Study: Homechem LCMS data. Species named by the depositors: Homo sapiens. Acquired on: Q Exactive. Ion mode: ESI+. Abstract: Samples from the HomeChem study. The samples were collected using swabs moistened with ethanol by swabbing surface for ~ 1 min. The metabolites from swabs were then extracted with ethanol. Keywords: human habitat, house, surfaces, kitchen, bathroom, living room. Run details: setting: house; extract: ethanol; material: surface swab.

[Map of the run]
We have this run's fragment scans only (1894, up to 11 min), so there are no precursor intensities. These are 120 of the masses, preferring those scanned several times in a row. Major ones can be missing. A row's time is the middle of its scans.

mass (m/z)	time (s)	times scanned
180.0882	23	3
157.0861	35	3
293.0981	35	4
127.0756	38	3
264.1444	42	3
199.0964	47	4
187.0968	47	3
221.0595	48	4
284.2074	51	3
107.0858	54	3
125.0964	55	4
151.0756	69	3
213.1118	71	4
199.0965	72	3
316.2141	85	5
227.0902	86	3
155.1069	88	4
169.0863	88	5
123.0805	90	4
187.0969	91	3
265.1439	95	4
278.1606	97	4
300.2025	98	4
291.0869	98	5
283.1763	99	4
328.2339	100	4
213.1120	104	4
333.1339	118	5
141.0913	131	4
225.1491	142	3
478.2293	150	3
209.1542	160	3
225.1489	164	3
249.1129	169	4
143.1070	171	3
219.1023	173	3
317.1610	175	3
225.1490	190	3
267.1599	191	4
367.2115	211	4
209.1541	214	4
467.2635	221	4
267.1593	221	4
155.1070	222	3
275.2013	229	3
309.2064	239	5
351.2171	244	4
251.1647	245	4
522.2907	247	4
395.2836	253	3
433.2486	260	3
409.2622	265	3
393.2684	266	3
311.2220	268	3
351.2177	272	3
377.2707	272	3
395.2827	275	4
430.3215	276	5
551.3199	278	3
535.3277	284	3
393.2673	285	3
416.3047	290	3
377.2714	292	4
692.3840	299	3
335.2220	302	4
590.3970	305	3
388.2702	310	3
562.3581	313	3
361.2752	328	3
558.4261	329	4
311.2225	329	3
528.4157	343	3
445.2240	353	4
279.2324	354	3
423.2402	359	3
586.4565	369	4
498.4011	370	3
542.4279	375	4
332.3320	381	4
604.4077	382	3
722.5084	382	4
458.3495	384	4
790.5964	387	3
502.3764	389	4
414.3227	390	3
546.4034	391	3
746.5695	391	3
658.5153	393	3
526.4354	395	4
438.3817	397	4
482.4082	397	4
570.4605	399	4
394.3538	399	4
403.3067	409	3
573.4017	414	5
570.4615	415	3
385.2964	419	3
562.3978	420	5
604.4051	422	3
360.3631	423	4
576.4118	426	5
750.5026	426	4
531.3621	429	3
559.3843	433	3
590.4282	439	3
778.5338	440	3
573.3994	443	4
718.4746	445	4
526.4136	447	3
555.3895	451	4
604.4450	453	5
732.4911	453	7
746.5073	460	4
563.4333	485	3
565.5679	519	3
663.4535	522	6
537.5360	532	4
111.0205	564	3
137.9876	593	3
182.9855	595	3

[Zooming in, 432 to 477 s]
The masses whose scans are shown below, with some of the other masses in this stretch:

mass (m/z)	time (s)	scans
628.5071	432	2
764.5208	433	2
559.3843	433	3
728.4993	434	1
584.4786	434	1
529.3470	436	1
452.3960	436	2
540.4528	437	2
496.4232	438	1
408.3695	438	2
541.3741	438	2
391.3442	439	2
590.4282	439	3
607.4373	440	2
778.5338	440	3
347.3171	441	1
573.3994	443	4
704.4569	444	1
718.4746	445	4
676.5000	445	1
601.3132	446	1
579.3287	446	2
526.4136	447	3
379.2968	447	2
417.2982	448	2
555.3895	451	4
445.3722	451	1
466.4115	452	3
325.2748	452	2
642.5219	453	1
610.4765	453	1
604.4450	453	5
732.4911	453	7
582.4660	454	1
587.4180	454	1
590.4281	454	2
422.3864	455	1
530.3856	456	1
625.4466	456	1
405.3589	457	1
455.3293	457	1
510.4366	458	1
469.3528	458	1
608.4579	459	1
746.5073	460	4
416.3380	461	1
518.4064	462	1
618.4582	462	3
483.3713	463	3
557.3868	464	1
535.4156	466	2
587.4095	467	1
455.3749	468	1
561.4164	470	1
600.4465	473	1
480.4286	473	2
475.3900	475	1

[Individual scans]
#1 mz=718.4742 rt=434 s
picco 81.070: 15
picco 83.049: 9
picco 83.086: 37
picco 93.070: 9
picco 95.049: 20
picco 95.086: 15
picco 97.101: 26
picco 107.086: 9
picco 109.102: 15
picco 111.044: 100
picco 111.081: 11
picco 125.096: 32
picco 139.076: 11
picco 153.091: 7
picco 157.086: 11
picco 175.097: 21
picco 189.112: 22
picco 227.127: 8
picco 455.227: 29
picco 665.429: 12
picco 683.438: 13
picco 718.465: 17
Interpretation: Likely formula C37H64O12 ([M+NH4]+, ion C37H68NO12+). Confidence 0.77.
Annotated peaks: m/z 683.438 C37H63O11+ loss of H2O + NH3; m/z 665.429 C37H61O10+ loss of 2 H2O + NH3; m/z 227.127 C12H19O4+; m/z 189.112 C9H17O4+; m/z 175.097 C8H15O4+; m/z 157.086 C8H13O3+; m/z 153.091 C9H13O2+; m/z 139.076 C8H11O2+; m/z 111.081 C7H11O+; m/z 111.044 C6H7O2+; m/z 109.102 C8H13+; m/z 107.086 C8H11+; m/z 97.101 C7H13+; m/z 95.086 C7H11+; m/z 95.049 C6H7O+; m/z 93.070 C7H9+; m/z 83.086 C6H11+; m/z 83.049 C5H7O+; m/z 81.070 C6H9+

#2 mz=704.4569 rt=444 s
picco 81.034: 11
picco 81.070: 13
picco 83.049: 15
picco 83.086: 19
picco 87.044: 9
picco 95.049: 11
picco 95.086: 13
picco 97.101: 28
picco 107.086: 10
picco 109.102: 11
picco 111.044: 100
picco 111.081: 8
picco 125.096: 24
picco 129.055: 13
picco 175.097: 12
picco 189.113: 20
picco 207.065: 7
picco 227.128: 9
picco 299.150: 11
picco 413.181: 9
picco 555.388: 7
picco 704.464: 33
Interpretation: Low-mass fragments fit 129.055 C6H9O3+, 111.081 C7H11O+, 111.044 C6H7O2+, 109.102 C8H13+, 107.086 C8H11+, 97.101 C7H13+, 95.086 C7H11+, 95.049 C6H7O+, 87.044 C4H7O2+, 83.086 C6H11+, 83.049 C5H7O+, 81.070 C6H9+, 81.034 C5H5O+. Ranked ion formulas (unconfirmed): C36H66NO12+ 0.14.

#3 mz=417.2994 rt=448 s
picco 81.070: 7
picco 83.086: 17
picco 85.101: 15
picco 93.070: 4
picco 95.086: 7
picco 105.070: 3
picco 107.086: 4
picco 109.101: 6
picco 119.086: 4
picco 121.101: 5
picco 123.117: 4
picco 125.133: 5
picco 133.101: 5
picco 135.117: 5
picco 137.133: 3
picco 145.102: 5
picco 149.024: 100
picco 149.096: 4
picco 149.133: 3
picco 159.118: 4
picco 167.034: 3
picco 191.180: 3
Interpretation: Likely formula C26H40O4 ([M+H]+, ion C26H41O4+). A better scan would help confirm this. Confidence 0.70.
Annotated peaks: m/z 159.118 C12H15+; m/z 149.024 C8H5O3+; m/z 145.102 C11H13+; m/z 135.117 C10H15+; m/z 133.101 C10H13+; m/z 125.133 C9H17+; m/z 109.101 C8H13+; m/z 107.086 C8H11+; m/z 95.086 C7H11+; m/z 93.070 C7H9+; m/z 85.101 C6H13+; m/z 83.086 C6H11+; m/z 81.070 C6H9+

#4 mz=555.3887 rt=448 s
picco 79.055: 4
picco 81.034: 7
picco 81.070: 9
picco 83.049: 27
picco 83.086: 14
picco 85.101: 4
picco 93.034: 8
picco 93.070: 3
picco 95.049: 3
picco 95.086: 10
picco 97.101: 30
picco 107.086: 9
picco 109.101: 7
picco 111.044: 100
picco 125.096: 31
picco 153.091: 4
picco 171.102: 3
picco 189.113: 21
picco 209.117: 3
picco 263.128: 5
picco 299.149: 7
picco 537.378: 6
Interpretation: Tentative composition C31H55O8+. Another ion of the same compound would help confirm this. Confidence 0.71.
Annotated peaks: m/z 537.378 C31H53O7+ loss of H2O; m/z 299.149 C15H23O6+; m/z 263.128 C15H19O4+; m/z 189.113 C9H17O4+; m/z 111.044 C6H7O2+; m/z 109.101 C8H13+; m/z 107.086 C8H11+; m/z 97.101 C7H13+; m/z 95.086 C7H11+; m/z 93.034 C6H5O+; m/z 85.101 C6H13+; m/z 83.086 C6H11+; m/z 83.049 C5H7O+; m/z 81.070 C6H9+; m/z 81.034 C5H5O+

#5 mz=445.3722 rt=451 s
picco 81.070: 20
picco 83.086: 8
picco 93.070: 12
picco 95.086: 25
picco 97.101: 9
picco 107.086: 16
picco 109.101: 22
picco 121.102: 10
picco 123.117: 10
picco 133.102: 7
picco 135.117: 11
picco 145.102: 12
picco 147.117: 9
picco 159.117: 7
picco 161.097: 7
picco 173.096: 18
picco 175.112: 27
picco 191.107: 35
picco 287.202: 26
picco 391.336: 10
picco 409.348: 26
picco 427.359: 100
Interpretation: Low-mass fragments fit 159.117 C12H15+, 147.117 C11H15+, 145.102 C11H13+, 135.117 C10H15+, 133.102 C10H13+, 123.117 C9H15+, 109.101 C8H13+, 107.086 C8H11+, 97.101 C7H13+, 95.086 C7H11+, 93.070 C7H9+, 83.086 C6H11+, 81.070 C6H9+.

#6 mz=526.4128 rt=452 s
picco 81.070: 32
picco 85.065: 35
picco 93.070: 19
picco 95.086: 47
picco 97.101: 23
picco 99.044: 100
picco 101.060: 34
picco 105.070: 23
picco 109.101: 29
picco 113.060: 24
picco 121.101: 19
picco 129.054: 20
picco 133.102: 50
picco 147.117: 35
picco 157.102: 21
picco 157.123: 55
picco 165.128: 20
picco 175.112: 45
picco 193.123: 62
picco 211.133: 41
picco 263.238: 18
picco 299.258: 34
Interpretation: Likely formula C30H52O6 ([M+NH4]+, ion C30H56NO6+). Confidence 0.89.
Annotated peaks: m/z 299.258 C18H35O3+; m/z 263.238 C18H31O+; m/z 211.133 C12H19O3+; m/z 193.123 C12H17O2+; m/z 175.112 C12H15O+; m/z 165.128 C11H17O+; m/z 157.123 C9H17O2+; m/z 157.102 C12H13+; m/z 147.117 C11H15+; m/z 133.102 C10H13+; m/z 129.054 C6H9O3+; m/z 113.060 C6H9O2+; m/z 109.101 C8H13+; m/z 105.070 C8H9+; m/z 101.060 C5H9O2+; m/z 99.044 C5H7O2+; m/z 97.101 C7H13+; m/z 95.086 C7H11+; m/z 93.070 C7H9+; m/z 85.065 C5H9O+; m/z 81.070 C6H9+

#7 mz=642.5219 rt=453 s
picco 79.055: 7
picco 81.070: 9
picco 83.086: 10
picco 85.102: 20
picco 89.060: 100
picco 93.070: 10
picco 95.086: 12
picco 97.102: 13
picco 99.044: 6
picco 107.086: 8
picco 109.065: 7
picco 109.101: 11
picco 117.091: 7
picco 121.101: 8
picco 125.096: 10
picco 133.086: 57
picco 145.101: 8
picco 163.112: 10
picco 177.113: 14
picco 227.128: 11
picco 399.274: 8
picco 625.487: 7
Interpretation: Low-mass fragments fit 163.112 C11H15O+, 145.101 C11H13+, 133.086 C6H13O3+, 109.101 C8H13+, 107.086 C8H11+, 99.044 C5H7O2+, 97.102 C7H13+, 95.086 C7H11+, 93.070 C7H9+, 89.060 C4H9O2+, 85.102 C6H13+, 83.086 C6H11+, 81.070 C6H9+, 79.055 C6H7+. Possible markers: 133.086 (polyethylene glycol unit), 89.060 (polyethylene glycol unit).

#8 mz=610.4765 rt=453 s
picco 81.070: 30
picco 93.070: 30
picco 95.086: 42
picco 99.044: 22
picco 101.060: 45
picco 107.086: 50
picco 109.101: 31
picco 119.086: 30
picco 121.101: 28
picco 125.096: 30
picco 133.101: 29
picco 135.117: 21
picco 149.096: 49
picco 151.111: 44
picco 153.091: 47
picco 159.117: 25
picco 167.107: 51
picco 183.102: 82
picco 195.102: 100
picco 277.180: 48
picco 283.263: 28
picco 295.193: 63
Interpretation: Low-mass fragments fit 159.117 C12H15+, 135.117 C10H15+, 133.101 C10H13+, 119.086 C9H11+, 109.101 C8H13+, 107.086 C8H11+, 101.060 C5H9O2+, 99.044 C5H7O2+, 95.086 C7H11+, 93.070 C7H9+, 81.070 C6H9+.

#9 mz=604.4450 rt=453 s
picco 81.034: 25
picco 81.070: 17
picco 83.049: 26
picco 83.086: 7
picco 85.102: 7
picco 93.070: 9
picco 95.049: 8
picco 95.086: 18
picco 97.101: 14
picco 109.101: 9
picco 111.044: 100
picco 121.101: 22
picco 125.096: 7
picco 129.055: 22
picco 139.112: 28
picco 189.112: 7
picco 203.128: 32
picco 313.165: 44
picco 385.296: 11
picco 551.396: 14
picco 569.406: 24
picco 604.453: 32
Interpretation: Likely formula C32H58O9 ([M+NH4]+, ion C32H62NO9+). Confidence 0.78.
Annotated peaks: m/z 569.406 C32H57O8+ loss of H2O + NH3; m/z 551.396 C32H55O7+ loss of 2 H2O + NH3; m/z 385.296 C22H41O5+; m/z 313.165 C16H25O6+; m/z 203.128 C10H19O4+; m/z 189.112 C9H17O4+; m/z 139.112 C9H15O+; m/z 129.055 C6H9O3+; m/z 111.044 C6H7O2+; m/z 109.101 C8H13+; m/z 97.101 C7H13+; m/z 95.086 C7H11+; m/z 95.049 C6H7O+; m/z 93.070 C7H9+; m/z 85.102 C6H13+; m/z 83.086 C6H11+; m/z 83.049 C5H7O+; m/z 81.070 C6H9+; m/z 81.034 C5H5O+

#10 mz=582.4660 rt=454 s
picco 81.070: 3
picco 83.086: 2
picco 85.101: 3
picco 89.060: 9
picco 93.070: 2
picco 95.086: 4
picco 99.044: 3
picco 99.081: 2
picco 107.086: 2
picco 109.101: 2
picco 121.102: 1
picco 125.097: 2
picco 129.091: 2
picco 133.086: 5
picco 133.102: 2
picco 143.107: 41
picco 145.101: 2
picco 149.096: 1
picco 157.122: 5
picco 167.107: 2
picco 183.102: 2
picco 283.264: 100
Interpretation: Low-mass fragments fit 143.107 C8H15O2+, 89.060 C4H9O2+. Ranked ion formulas (unconfirmed): C34H65NO4P+ 0.26.

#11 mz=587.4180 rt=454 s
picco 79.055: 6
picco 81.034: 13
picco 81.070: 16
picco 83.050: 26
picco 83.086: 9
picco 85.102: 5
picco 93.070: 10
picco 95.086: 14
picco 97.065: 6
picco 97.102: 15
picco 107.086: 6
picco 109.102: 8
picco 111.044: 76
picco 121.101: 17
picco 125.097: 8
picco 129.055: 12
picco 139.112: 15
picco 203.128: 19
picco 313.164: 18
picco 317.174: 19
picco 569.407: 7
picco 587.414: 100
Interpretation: Appears at about the same time as scan 9, and together they fit one molecule, C32H58O9, as [M+NH4]+ there and [M+H]+ here. The ion is then C32H59O9+.
Annotated peaks: m/z 587.414 C32H59O9+ precursor; m/z 569.407 C32H57O8+ loss of H2O; m/z 313.164 C16H25O6+; m/z 203.128 C10H19O4+; m/z 139.112 C9H15O+; m/z 129.055 C6H9O3+; m/z 111.044 C6H7O2+; m/z 109.102 C8H13+; m/z 107.086 C8H11+; m/z 97.102 C7H13+; m/z 97.065 C6H9O+; m/z 95.086 C7H11+; m/z 93.070 C7H9+; m/z 85.102 C6H13+; m/z 83.086 C6H11+; m/z 83.050 C5H7O+; m/z 81.070 C6H9+; m/z 81.034 C5H5O+; m/z 79.055 C6H7+

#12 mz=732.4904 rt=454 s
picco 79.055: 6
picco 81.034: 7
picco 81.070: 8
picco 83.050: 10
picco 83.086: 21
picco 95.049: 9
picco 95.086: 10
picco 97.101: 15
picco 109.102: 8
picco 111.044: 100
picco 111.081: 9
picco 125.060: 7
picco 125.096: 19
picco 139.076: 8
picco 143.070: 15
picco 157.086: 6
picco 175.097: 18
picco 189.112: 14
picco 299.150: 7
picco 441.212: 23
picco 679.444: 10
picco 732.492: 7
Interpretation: Likely formula C38H66O12 ([M+NH4]+, ion C38H70NO12+). Confidence 0.77.
Annotated peaks: m/z 732.492 C38H70NO12+ precursor; m/z 679.444 C38H63O10+ loss of 2 H2O + NH3; m/z 299.150 C15H23O6+; m/z 189.112 C9H17O4+; m/z 175.097 C8H15O4+; m/z 157.086 C8H13O3+; m/z 143.070 C7H11O3+; m/z 139.076 C8H11O2+; m/z 125.060 C7H9O2+; m/z 111.081 C7H11O+; m/z 111.044 C6H7O2+; m/z 109.102 C8H13+; m/z 97.101 C7H13+; m/z 95.086 C7H11+; m/z 95.049 C6H7O+; m/z 83.086 C6H11+; m/z 83.050 C5H7O+; m/z 81.070 C6H9+; m/z 81.034 C5H5O+; m/z 79.055 C6H7+

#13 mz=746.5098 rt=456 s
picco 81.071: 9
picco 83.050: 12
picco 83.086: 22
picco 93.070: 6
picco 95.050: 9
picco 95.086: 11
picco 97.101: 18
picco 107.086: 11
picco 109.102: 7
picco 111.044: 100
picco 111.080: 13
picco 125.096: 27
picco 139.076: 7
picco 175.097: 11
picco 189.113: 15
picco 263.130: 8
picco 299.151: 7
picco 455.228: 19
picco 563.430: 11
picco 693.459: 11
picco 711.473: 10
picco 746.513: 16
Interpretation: Low-mass fragments fit 111.044 C6H7O2+, 109.102 C8H13+, 107.086 C8H11+, 97.101 C7H13+, 95.086 C7H11+, 95.050 C6H7O+, 93.070 C7H9+, 83.086 C6H11+, 83.050 C5H7O+, 81.071 C6H9+.

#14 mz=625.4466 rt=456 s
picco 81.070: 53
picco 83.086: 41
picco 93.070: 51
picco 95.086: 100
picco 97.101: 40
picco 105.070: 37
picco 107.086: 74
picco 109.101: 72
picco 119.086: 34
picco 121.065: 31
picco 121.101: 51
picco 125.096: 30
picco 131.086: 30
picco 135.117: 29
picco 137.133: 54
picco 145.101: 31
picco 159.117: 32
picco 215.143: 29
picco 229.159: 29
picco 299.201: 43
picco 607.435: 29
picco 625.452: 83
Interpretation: Losses from the precursor: H2O to 607.435. Ranked ion formulas (unconfirmed): C39H61O6+ 0.87. If right, neutral C39H60O6, [M+H]+. Assuming C39H61O6+: fragments: 607.435 C39H59O5+, 299.201 C20H27O2+, 229.159 C16H21O+, 215.143 C15H19O+, 159.117 C12H15+, 145.101 C11H13+, 137.133 C10H17+, 135.117 C10H15+, 131.086 C10H11+, 121.065 C8H9O+, 119.086 C9H11+, 109.101 C8H13+, 107.086 C8H11+, 105.070 C8H9+, 97.101 C7H13+, 95.086 C7H11+, 93.070 C7H9+, 83.086 C6H11+, 81.070 C6H9+.

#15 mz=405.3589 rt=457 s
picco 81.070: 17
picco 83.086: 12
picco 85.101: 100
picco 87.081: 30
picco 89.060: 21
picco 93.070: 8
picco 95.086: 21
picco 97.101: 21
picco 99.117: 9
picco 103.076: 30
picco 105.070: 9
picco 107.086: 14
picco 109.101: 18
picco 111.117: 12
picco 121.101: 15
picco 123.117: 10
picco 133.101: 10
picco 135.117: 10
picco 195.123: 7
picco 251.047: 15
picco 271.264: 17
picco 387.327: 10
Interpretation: Likely formula C23H48O5 ([M+H]+, ion C23H49O5+). Confidence 0.89.
Annotated peaks: m/z 271.264 C17H35O2+; m/z 195.123 C8H19O5+; m/z 135.117 C10H15+; m/z 133.101 C10H13+; m/z 123.117 C9H15+; m/z 111.117 C8H15+; m/z 109.101 C8H13+; m/z 107.086 C8H11+; m/z 105.070 C8H9+; m/z 103.076 C5H11O2+; m/z 99.117 C7H15+; m/z 97.101 C7H13+; m/z 95.086 C7H11+; m/z 93.070 C7H9+; m/z 87.081 C5H11O+; m/z 85.101 C6H13+; m/z 83.086 C6H11+; m/z 81.070 C6H9+
Possible structures for C23H48O5 [M+H]+ (probability): 17% CCCCCCCCCCCCOCCOCC(C)OCC(C)OCC(C)O (in silico); 83% none of these

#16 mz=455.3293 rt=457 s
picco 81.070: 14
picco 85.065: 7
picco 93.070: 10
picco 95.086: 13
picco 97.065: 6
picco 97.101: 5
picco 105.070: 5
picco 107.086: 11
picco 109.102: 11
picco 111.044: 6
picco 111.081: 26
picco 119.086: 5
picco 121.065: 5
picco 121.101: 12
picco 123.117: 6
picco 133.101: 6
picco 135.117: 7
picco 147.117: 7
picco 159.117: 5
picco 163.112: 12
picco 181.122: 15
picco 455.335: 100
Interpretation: Low-mass fragments fit 163.112 C11H15O+, 159.117 C12H15+, 147.117 C11H15+, 135.117 C10H15+, 133.101 C10H13+, 123.117 C9H15+, 121.065 C8H9O+, 119.086 C9H11+, 111.081 C7H11O+, 109.102 C8H13+, 107.086 C8H11+, 105.070 C8H9+, 97.101 C7H13+, 97.065 C6H9O+, 95.086 C7H11+, 93.070 C7H9+, 85.065 C5H9O+, 81.070 C6H9+. Ranked ion formulas (unconfirmed): C26H48O4P+ 0.27; C28H43N2O3+ 0.17.

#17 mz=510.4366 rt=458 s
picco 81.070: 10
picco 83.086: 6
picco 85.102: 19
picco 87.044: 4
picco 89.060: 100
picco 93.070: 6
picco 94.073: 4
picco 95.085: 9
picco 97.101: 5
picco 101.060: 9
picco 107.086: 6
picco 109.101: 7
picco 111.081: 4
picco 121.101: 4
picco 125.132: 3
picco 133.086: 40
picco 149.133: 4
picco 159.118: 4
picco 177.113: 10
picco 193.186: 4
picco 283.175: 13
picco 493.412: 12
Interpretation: Tentatively CCCCCCCCCCCCCCCOCCOCCOCCOCCOCCOCCO or a related isomer (C27H56O7, [M+NH4]+). Confidence 0.50. Class: Organooxygen compounds.
Annotated peaks: m/z 493.412 C27H57O7+ loss of NH3; m/z 283.175 C12H27O7+; m/z 149.133 C11H17+; m/z 111.081 C7H11O+; m/z 109.101 C8H13+; m/z 107.086 C8H11+; m/z 101.060 C5H9O2+; m/z 97.101 C7H13+; m/z 95.085 C7H11+; m/z 93.070 C7H9+; m/z 85.102 C6H13+; m/z 83.086 C6H11+; m/z 81.070 C6H9+

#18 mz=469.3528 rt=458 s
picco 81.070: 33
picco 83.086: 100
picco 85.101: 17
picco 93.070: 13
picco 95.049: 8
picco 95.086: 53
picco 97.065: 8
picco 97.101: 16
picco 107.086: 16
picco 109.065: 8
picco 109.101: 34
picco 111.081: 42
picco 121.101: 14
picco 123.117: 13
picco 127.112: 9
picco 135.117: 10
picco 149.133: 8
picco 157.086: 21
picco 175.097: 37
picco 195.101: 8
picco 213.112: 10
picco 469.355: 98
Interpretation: Tentative composition C27H49O6+. Confidence 0.88.
Annotated peaks: m/z 469.355 C27H49O6+ precursor; m/z 213.112 C11H17O4+; m/z 195.101 C11H15O3+; m/z 175.097 C8H15O4+; m/z 157.086 C8H13O3+; m/z 149.133 C11H17+; m/z 135.117 C10H15+; m/z 127.112 C8H15O+; m/z 123.117 C9H15+; m/z 111.081 C7H11O+; m/z 109.101 C8H13+; m/z 109.065 C7H9O+; m/z 107.086 C8H11+; m/z 97.101 C7H13+; m/z 97.065 C6H9O+; m/z 95.086 C7H11+; m/z 95.049 C6H7O+; m/z 93.070 C7H9+; m/z 85.101 C6H13+; m/z 83.086 C6H11+; m/z 81.070 C6H9+

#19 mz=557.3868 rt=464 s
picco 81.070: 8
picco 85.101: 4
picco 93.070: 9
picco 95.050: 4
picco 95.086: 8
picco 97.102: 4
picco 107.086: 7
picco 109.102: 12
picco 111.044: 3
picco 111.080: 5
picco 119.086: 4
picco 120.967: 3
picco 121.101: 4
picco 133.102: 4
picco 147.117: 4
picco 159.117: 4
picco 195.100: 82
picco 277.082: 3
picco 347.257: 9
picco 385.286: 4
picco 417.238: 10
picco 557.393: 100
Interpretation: Low-mass fragments fit 159.117 C12H15+, 147.117 C11H15+, 119.086 C9H11+, 109.102 C8H13+, 107.086 C8H11+, 97.102 C7H13+, 95.086 C7H11+, 93.070 C7H9+, 81.070 C6H9+.

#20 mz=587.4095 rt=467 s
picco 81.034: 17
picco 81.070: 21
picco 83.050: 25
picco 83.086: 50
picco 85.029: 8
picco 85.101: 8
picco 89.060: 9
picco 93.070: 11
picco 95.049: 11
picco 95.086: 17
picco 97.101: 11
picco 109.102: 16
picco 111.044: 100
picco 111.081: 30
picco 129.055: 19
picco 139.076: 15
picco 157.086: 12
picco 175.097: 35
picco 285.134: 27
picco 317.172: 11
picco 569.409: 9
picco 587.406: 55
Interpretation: Low-mass fragments fit 157.086 C8H13O3+, 111.081 C7H11O+, 111.044 C6H7O2+, 109.102 C8H13+, 97.101 C7H13+, 95.086 C7H11+, 93.070 C7H9+, 89.060 C4H9O2+, 85.101 C6H13+, 85.029 C4H5O2+, 83.086 C6H11+, 83.050 C5H7O+, 81.070 C6H9+, 81.034 C5H5O+. Ranked ion formulas (unconfirmed): C32H60O7P+ 0.27.

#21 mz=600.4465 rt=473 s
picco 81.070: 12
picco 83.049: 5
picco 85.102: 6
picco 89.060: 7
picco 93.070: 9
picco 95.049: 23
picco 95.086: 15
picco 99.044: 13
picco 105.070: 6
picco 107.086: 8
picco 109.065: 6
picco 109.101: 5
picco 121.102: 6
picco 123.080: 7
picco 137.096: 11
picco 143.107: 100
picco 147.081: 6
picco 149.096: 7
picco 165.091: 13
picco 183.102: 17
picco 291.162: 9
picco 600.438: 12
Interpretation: Tentative composition C33H62NO8+. Another ion of the same compound would help confirm this. Confidence 0.61.
Annotated peaks: m/z 183.102 C10H15O3+; m/z 165.091 C10H13O2+; m/z 149.096 C10H13O+; m/z 147.081 C10H11O+; m/z 143.107 C8H15O2+; m/z 137.096 C9H13O+; m/z 123.080 C8H11O+; m/z 109.101 C8H13+; m/z 109.065 C7H9O+; m/z 107.086 C8H11+; m/z 105.070 C8H9+; m/z 99.044 C5H7O2+; m/z 95.086 C7H11+; m/z 95.049 C6H7O+; m/z 93.070 C7H9+; m/z 85.102 C6H13+; m/z 83.049 C5H7O+; m/z 81.070 C6H9+

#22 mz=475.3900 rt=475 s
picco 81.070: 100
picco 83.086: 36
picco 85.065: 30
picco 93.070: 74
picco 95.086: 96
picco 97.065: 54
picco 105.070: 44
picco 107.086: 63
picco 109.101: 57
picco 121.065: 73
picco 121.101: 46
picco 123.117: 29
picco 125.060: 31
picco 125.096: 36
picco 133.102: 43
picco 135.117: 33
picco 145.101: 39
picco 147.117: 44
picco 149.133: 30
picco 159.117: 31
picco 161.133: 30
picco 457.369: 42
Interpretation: Low-mass fragments fit 161.133 C12H17+, 159.117 C12H15+, 149.133 C11H17+, 147.117 C11H15+, 145.101 C11H13+, 135.117 C10H15+, 133.102 C10H13+, 125.060 C7H9O2+, 123.117 C9H15+, 121.065 C8H9O+, 109.101 C8H13+, 107.086 C8H11+, 105.070 C8H9+, 97.065 C6H9O+, 95.086 C7H11+, 93.070 C7H9+, 85.065 C5H9O+, 83.086 C6H11+, 81.070 C6H9+.

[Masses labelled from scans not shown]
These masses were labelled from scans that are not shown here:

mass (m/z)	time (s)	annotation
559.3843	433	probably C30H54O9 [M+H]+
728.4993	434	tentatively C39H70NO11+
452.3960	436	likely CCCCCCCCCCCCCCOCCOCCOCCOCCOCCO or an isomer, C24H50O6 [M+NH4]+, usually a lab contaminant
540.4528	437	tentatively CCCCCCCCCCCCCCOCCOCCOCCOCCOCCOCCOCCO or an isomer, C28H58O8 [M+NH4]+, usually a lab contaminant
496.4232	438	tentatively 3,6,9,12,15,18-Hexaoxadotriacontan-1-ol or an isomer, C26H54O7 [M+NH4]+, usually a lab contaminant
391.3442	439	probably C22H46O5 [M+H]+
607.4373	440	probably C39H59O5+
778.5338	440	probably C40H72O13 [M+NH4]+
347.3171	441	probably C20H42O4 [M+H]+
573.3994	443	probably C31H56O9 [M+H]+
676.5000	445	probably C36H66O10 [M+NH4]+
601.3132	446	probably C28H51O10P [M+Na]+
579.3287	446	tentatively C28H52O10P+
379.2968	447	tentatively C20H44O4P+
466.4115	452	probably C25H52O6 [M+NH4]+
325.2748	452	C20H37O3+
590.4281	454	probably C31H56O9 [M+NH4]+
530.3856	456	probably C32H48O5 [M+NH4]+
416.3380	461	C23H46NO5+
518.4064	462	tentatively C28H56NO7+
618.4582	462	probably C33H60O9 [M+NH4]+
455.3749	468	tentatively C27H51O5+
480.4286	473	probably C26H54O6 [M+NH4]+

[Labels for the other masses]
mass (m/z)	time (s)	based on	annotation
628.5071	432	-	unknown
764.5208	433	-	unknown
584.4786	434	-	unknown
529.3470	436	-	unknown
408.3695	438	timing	probably [M+NH4]+ of the molecule that gives 391.3442 (C22H46O5)
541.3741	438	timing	probably [M+H-H2O]+ of the molecule that gives 559.3843 (C30H54O9)
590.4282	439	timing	probably [M+NH4]+ of the molecule that gives 573.3994 (C31H56O9)
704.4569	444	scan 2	unknown
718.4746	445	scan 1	probably C37H64O12 [M+NH4]+
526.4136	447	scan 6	probably C30H52O6 [M+NH4]+
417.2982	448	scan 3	probably C26H40O4 [M+H]+
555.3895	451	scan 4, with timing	probably [M+H-H2O]+ of the molecule that gives 590.4281 (C31H56O9)
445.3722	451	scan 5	unknown
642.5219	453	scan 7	unknown
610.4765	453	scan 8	unknown
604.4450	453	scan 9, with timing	probably [M+NH4]+ of the molecule that gives 587.4180 (C32H58O9)
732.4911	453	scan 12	probably C38H66O12 [M+NH4]+
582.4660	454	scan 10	unknown
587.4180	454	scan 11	probably C32H58O9 [M+H]+
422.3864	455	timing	probably [M+NH4]+ of the molecule that gives 405.3589 (C23H48O5)
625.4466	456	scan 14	unknown
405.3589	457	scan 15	probably C23H48O5 [M+H]+
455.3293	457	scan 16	unknown
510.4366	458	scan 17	tentatively CCCCCCCCCCCCCCCOCCOCCOCCOCCOCCOCCO or an isomer, C27H56O7 [M+NH4]+, usually a lab contaminant
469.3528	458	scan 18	tentatively C27H49O6+
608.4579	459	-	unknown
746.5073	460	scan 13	unknown
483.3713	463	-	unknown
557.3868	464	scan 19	unknown
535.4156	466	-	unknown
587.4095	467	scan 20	unknown
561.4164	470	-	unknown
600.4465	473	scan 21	tentatively C33H62NO8+
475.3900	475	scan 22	unknown

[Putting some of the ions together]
- At 433 s, 2 masses probably come from one molecule, C30H54O9: 559.3843 [M+H]+ and 541.3741 [M+H-H2O]+.
- At 439 s, 2 masses probably come from one molecule, C22H46O5: 391.3442 [M+H]+ and 408.3695 [M+NH4]+.
- At 443 s, 2 masses probably come from one molecule, C31H56O9: 573.3994 [M+H]+ and 590.4282 [M+NH4]+.
- At 454 s, 2 masses probably come from one molecule, C32H58O9: 587.4180 [M+H]+ and 604.4450 [M+NH4]+.
- At 454 s, 2 masses probably come from one molecule, C31H56O9: 590.4281 [M+NH4]+ and 555.3895 [M+H-H2O]+.
- At 457 s, 2 masses probably come from one molecule, C23H48O5: 405.3589 [M+H]+ and 422.3864 [M+NH4]+.